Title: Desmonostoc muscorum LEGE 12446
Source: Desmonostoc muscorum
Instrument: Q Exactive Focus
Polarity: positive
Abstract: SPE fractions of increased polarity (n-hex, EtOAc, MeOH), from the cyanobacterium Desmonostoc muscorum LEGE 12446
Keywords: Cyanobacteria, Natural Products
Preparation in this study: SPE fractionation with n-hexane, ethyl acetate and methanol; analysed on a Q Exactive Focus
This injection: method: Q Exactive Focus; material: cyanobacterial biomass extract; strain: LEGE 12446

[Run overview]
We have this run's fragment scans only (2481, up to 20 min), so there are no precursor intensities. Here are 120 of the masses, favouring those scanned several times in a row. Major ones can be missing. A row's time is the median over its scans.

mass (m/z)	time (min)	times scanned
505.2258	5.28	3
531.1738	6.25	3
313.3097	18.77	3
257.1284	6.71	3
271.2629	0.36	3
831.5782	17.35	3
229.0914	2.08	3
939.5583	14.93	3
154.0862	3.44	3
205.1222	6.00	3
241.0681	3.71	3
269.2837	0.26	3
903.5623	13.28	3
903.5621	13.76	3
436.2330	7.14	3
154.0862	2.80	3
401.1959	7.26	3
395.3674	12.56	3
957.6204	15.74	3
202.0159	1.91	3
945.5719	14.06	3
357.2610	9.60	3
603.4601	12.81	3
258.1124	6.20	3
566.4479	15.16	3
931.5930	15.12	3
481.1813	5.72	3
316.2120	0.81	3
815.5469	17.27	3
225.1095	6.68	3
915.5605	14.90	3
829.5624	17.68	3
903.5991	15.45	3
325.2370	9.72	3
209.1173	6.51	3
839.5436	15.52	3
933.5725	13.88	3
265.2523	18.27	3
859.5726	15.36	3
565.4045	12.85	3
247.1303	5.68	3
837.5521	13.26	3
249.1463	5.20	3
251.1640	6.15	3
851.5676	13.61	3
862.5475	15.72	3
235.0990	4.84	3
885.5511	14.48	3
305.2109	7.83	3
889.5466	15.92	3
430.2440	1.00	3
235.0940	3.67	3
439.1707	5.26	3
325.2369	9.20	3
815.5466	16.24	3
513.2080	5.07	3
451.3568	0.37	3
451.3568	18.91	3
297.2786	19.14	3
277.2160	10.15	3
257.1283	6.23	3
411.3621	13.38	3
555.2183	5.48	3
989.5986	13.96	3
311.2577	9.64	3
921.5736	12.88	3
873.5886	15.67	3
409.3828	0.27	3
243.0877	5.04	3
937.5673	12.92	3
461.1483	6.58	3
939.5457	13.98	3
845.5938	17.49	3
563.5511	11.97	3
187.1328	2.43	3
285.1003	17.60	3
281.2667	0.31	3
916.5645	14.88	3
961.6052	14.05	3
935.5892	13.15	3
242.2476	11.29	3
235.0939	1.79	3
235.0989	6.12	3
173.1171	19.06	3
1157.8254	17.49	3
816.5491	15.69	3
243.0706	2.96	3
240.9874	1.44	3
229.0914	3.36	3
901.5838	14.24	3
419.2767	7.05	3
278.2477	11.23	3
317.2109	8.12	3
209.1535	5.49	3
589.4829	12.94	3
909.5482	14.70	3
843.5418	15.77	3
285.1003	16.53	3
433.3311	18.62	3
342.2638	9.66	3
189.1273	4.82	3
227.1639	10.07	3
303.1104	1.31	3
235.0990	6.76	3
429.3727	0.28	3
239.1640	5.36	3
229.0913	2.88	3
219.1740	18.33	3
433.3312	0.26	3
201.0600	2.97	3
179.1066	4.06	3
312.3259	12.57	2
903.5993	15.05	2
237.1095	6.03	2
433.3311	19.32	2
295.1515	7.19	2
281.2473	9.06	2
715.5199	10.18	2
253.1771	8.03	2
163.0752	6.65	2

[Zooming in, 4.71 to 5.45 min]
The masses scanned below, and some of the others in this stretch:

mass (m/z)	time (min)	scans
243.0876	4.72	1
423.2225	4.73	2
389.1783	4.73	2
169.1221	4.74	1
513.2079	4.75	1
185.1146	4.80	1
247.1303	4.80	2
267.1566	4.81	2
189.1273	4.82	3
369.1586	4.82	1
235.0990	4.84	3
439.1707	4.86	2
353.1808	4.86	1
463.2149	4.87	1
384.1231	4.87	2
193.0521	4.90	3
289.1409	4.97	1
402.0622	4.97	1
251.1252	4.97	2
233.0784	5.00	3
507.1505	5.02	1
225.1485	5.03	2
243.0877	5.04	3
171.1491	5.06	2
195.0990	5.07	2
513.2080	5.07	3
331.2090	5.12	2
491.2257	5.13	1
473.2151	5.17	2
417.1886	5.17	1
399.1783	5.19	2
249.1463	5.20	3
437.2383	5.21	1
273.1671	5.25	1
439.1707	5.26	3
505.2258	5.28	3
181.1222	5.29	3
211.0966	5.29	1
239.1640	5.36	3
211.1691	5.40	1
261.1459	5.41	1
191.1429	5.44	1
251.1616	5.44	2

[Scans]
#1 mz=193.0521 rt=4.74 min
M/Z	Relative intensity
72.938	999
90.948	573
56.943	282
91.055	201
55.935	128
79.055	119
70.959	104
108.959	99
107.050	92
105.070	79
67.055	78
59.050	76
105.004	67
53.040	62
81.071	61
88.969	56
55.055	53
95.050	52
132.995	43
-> Reads as iron adduct ion (FeC6H17O3+). (p = 0.95)

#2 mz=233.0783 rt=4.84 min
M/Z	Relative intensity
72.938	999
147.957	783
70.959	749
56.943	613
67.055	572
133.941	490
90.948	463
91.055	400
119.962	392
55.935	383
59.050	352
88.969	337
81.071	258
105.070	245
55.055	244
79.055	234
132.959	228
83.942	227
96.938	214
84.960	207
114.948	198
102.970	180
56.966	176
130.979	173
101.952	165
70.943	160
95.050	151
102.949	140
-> C11H14NaO4+; most likely C11H14O4 as [M+Na]+. No structure assigned. Much of the strong signal is not assigned to this ion.

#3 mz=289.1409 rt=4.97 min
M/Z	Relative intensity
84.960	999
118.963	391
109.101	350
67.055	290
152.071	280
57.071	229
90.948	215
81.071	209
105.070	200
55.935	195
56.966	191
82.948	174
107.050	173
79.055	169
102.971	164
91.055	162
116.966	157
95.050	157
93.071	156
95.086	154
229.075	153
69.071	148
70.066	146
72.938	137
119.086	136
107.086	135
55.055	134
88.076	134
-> Low-mass fragments fit 109.101 C8H13+, 107.086 C8H11+, 107.050 C7H7O+, 105.070 C8H9+, 95.086 C7H11+, 95.050 C6H7O+, 93.071 C7H9+, 91.055 C7H7+, 88.076 C4H10NO+, 81.071 C6H9+, 79.055 C6H7+, 70.066 C4H8N+, 69.071 C5H9+. Often a marker: 91.055 (benzyl or tropylium); isomers are possible.

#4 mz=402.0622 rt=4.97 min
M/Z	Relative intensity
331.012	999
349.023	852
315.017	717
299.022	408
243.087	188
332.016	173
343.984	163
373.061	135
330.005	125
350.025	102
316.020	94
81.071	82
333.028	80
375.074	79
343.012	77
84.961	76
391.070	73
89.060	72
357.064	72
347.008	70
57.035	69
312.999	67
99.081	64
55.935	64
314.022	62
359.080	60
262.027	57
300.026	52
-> Low-mass fragments fit 99.081 C6H11O+, 89.060 C4H9O2+, 81.071 C6H9+.

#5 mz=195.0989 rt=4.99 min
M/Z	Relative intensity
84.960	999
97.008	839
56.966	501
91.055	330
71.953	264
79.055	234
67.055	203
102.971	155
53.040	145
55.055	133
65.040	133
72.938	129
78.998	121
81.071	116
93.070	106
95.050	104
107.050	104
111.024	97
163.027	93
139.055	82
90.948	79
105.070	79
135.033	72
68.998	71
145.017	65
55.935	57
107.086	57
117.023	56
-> C9H16NaO3+; most likely C9H16O3 as [M+Na]+. No structure assigned. Much of the strong signal is not assigned to this ion.

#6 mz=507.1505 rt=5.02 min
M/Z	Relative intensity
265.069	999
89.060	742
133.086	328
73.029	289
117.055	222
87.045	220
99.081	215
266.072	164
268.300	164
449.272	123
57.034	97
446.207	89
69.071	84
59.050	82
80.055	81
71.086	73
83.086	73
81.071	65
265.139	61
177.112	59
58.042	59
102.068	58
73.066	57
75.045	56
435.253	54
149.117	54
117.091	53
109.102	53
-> Low-mass fragments fit 109.102 C8H13+, 99.081 C6H11O+, 89.060 C4H9O2+, 87.045 C4H7O2+, 83.086 C6H11+, 81.071 C6H9+, 75.045 C3H7O2+, 73.029 C3H5O2+, 71.086 C5H11+, 69.071 C5H9+. Often a marker: 89.060 (polyethylene glycol unit); isomers are possible.

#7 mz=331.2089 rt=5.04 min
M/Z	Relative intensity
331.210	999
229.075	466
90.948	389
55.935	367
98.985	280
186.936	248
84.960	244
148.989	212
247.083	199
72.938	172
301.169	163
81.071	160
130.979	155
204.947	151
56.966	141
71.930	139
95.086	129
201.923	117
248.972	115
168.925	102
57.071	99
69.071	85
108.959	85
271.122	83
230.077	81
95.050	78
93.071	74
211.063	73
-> Tentative composition C15H32NaO6+. This ion alone may not settle the call. Much of the strong signal is not assigned to this ion.

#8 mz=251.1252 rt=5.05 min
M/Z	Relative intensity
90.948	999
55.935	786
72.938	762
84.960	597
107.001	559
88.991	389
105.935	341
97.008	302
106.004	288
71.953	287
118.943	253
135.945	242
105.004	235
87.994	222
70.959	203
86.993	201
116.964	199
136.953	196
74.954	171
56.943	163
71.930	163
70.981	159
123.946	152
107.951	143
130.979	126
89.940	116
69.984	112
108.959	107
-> No confident match or formula.

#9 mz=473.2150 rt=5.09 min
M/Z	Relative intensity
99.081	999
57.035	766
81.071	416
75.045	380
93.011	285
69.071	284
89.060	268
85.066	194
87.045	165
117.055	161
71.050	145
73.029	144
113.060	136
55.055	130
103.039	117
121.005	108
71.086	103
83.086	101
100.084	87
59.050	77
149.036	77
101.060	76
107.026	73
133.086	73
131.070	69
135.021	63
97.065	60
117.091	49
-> Low-mass fragments fit 117.055 C5H9O3+, 113.060 C6H9O2+, 103.039 C4H7O3+, 101.060 C5H9O2+, 99.081 C6H11O+, 97.065 C6H9O+, 89.060 C4H9O2+, 87.045 C4H7O2+, 85.066 C5H9O+, 83.086 C6H11+, 81.071 C6H9+, 75.045 C3H7O2+, 73.029 C3H5O2+, 71.086 C5H11+, 71.050 C4H7O+, 69.071 C5H9+. Often a marker: 89.060 (polyethylene glycol unit); isomers are possible.

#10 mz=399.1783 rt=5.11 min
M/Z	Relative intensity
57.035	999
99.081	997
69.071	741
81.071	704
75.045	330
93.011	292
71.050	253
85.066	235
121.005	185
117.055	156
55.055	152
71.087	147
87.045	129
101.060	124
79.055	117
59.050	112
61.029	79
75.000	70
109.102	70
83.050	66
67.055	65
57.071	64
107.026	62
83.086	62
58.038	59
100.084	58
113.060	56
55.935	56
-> Low-mass fragments fit 117.055 C5H9O3+, 113.060 C6H9O2+, 109.102 C8H13+, 101.060 C5H9O2+, 99.081 C6H11O+, 87.045 C4H7O2+, 85.066 C5H9O+, 83.086 C6H11+, 83.050 C5H7O+, 81.071 C6H9+, 79.055 C6H7+, 75.045 C3H7O2+, 71.050 C4H7O+, 69.071 C5H9+, 67.055 C5H7+.

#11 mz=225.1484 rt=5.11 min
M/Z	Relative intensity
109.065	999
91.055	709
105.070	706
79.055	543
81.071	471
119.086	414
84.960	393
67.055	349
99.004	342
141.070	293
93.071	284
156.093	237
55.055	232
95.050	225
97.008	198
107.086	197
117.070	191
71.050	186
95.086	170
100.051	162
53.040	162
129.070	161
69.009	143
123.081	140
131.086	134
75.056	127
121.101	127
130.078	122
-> C13H21O3+; most likely C13H20O3 as [M+H]+. No structure assigned. (p = 0.91).
Fragment ions: m/z 53.040 C4H5+ | m/z 55.055 C4H7+ | m/z 67.055 C5H7+ | m/z 71.050 C4H7O+ | m/z 79.055 C6H7+ | m/z 81.071 C6H9+ | m/z 91.055 C7H7+ | m/z 93.071 C7H9+ | m/z 95.050 C6H7O+ | m/z 95.086 C7H11+ | m/z 105.070 C8H9+ | m/z 107.086 C8H11+ | m/z 109.065 C7H9O+ | m/z 117.070 C9H9+ | m/z 119.086 C9H11+ | m/z 121.101 C9H13+ | m/z 123.081 C8H11O+ | m/z 129.070 C10H9+ | m/z 130.078 C10H10+• | m/z 131.086 C10H11+ | m/z 141.070 C11H9+ | m/z 156.093 C12H12+•

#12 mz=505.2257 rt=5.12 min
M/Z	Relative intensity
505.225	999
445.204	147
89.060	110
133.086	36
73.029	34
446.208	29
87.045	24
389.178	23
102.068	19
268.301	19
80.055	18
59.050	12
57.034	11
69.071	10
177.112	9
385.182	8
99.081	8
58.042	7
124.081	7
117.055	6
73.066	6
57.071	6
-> Low-mass fragments fit 99.081 C6H11O+, 89.060 C4H9O2+, 87.045 C4H7O2+, 73.029 C3H5O2+, 69.071 C5H9+, 59.050 C3H7O+. Often a marker: 89.060 (polyethylene glycol unit); isomers are possible.

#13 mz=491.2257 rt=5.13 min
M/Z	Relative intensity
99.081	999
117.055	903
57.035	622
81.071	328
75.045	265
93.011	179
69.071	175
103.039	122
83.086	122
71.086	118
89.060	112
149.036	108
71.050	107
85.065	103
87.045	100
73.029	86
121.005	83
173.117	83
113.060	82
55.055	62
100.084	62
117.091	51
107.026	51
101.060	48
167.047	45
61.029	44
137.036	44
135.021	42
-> Low-mass fragments fit 117.091 C6H13O2+, 117.055 C5H9O3+, 113.060 C6H9O2+, 103.039 C4H7O3+, 99.081 C6H11O+, 89.060 C4H9O2+, 87.045 C4H7O2+, 85.065 C5H9O+, 83.086 C6H11+, 81.071 C6H9+, 75.045 C3H7O2+, 73.029 C3H5O2+, 71.086 C5H11+, 71.050 C4H7O+, 69.071 C5H9+.

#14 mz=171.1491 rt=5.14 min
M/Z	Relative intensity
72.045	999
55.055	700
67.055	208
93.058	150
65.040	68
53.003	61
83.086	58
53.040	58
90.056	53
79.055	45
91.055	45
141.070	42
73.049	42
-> C9H19N2O+; most likely C9H18N2O as [M+H]+. No structure assigned. (p = 0.91).
Fragment ions: m/z 53.003 C3HO+ | m/z 53.040 C4H5+ | m/z 55.055 C4H7+ | m/z 65.040 C5H5+ | m/z 67.055 C5H7+ | m/z 72.045 C3H6NO+ (loss of C6H13N) | m/z 79.055 C6H7+ | m/z 83.086 C6H11+ (loss of C3H8N2O) | m/z 91.055 C7H7+ | m/z 93.058 C6H7N+•
Ranked candidates for C9H18N2O [M+H]+: 3-Cyclohexyl-1,1-dimethylurea, CN(C)C(=O)NC1CCCCC1: 0.35 | not listed: 0.65

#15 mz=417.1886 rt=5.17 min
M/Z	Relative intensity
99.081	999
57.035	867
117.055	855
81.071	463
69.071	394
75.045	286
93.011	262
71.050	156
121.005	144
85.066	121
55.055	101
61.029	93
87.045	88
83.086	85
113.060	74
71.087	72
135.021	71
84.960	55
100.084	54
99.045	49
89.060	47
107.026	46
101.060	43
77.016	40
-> Low-mass fragments fit 117.055 C5H9O3+, 113.060 C6H9O2+, 99.081 C6H11O+, 87.045 C4H7O2+, 85.066 C5H9O+, 83.086 C6H11+, 81.071 C6H9+, 75.045 C3H7O2+, 71.050 C4H7O+, 69.071 C5H9+.

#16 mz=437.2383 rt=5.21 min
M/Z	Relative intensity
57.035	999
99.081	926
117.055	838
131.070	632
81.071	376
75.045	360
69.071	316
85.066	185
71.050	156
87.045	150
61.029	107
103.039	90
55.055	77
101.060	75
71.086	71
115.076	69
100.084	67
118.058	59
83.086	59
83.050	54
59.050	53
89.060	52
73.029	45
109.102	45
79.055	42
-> Tentative composition C20H37O10+. (p = 0.73).
Fragment ions: m/z 55.055 C4H7+ | m/z 57.035 C3H5O+ | m/z 59.050 C3H7O+ | m/z 61.029 C2H5O2+ | m/z 69.071 C5H9+ | m/z 71.050 C4H7O+ | m/z 71.086 C5H11+ | m/z 73.029 C3H5O2+ | m/z 75.045 C3H7O2+ | m/z 79.055 C6H7+ | m/z 81.071 C6H9+ | m/z 83.050 C5H7O+ | m/z 83.086 C6H11+ | m/z 85.066 C5H9O+ | m/z 87.045 C4H7O2+ | m/z 89.060 C4H9O2+ | m/z 99.081 C6H11O+ | m/z 101.060 C5H9O2+ | m/z 103.039 C4H7O3+ | m/z 109.102 C8H13+ | m/z 115.076 C6H11O2+ | m/z 117.055 C5H9O3+ | m/z 131.070 C6H11O3+
Ranked candidates for C20H36O10 [M+H]+: C1COCC(COCC2CO2)OCCOCCOCC(COCC2CO2)OCCO1: 0.19 | not listed: 0.81

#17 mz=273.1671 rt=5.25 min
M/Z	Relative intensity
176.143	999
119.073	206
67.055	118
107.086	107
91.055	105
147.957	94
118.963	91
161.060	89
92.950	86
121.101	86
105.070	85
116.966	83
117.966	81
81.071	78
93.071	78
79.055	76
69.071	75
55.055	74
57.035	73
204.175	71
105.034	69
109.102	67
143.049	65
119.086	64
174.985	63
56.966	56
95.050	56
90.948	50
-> Low-mass fragments fit 119.086 C9H11+, 109.102 C8H13+, 107.086 C8H11+, 105.070 C8H9+, 93.071 C7H9+, 91.055 C7H7+, 81.071 C6H9+, 79.055 C6H7+, 69.071 C5H9+.

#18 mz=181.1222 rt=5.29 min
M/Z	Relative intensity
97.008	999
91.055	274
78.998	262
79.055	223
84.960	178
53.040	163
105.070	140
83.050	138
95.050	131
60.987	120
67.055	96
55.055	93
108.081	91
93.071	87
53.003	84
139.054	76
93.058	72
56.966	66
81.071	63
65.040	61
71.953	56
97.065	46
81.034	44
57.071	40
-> C11H17O2+; most likely C11H16O2 as [M+H]+. No structure assigned. Much of the strong signal is not assigned to this ion.

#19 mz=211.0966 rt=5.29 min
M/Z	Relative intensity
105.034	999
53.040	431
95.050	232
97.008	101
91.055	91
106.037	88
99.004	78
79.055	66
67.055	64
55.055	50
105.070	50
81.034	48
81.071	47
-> C11H15O4+; most likely C11H14O4 as [M+H]+. No structure assigned. (p = 0.99). Class: Benzene and substituted derivatives.
Fragment ions: m/z 53.040 C4H5+ | m/z 55.055 C4H7+ | m/z 67.055 C5H7+ | m/z 79.055 C6H7+ | m/z 81.034 C5H5O+ | m/z 81.071 C6H9+ | m/z 91.055 C7H7+ | m/z 95.050 C6H7O+ | m/z 105.034 C7H5O+ | m/z 105.070 C8H9+
Ranked candidates for C11H14O4 [M+H]+: 2-(2-Hydroxyethoxy)ethyl benzoate, O=C(OCCOCCO)c1ccccc1: 0.16 | not listed: 0.84

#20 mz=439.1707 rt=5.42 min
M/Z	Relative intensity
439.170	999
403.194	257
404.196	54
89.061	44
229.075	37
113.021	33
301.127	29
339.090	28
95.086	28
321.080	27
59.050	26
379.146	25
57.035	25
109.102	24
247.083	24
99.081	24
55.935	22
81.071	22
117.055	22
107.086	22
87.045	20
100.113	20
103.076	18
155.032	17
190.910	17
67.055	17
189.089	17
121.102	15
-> Low-mass fragments fit 121.102 C9H13+, 117.055 C5H9O3+, 109.102 C8H13+, 107.086 C8H11+, 103.076 C5H11O2+, 100.113 C6H14N+, 99.081 C6H11O+, 95.086 C7H11+, 89.061 C4H9O2+, 87.045 C4H7O2+, 81.071 C6H9+, 67.055 C5H7+. Often a marker: 89.061 (polyethylene glycol unit); isomers are possible.

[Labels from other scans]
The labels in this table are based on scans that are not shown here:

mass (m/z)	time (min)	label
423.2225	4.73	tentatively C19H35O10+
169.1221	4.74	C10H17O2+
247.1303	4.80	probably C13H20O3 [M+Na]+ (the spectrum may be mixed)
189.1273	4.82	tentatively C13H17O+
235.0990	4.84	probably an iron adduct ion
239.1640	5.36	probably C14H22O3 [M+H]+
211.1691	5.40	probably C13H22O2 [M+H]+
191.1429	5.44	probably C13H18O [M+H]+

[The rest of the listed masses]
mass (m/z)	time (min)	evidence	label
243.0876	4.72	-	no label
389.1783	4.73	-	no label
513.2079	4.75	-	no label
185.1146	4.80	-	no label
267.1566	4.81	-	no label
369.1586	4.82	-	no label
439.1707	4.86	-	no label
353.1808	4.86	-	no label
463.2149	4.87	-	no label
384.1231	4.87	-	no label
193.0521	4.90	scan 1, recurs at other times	probably an iron adduct ion (perhaps background, or a peak's tail)
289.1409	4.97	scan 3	no label
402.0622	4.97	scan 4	no label
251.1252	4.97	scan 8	no label
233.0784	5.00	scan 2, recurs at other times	probably C11H14O4 [M+Na]+ (the spectrum may be mixed) (perhaps background, or a peak's tail)
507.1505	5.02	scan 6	no label
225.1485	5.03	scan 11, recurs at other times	probably C13H20O3 [M+H]+ (perhaps background, or a peak's tail)
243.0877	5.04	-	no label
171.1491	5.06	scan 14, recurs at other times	probably C9H18N2O [M+H]+ (perhaps background, or a peak's tail)
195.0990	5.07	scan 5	probably C9H16O3 [M+Na]+ (the spectrum may be mixed)
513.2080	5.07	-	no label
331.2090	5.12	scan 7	tentatively C15H32NaO6+ (the spectrum may be mixed)
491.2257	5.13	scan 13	no label
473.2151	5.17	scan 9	no label
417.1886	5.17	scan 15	no label
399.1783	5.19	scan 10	no label
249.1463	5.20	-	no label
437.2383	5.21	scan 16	tentatively C20H37O10+
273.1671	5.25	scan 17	no label
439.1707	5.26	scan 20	no label
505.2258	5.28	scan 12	no label
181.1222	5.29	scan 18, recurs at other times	probably C11H16O2 [M+H]+ (the spectrum may be mixed) (perhaps background, or a peak's tail)
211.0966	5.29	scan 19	probably C11H14O4 [M+H]+
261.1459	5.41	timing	probably [M+Na]+ of the molecule that gives 239.1640 (C14H22O3)
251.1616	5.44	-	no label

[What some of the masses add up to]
- At 5.36 min, 2 masses probably come from one molecule, C14H22O3: 239.1640 [M+H]+ and 261.1459 [M+Na]+.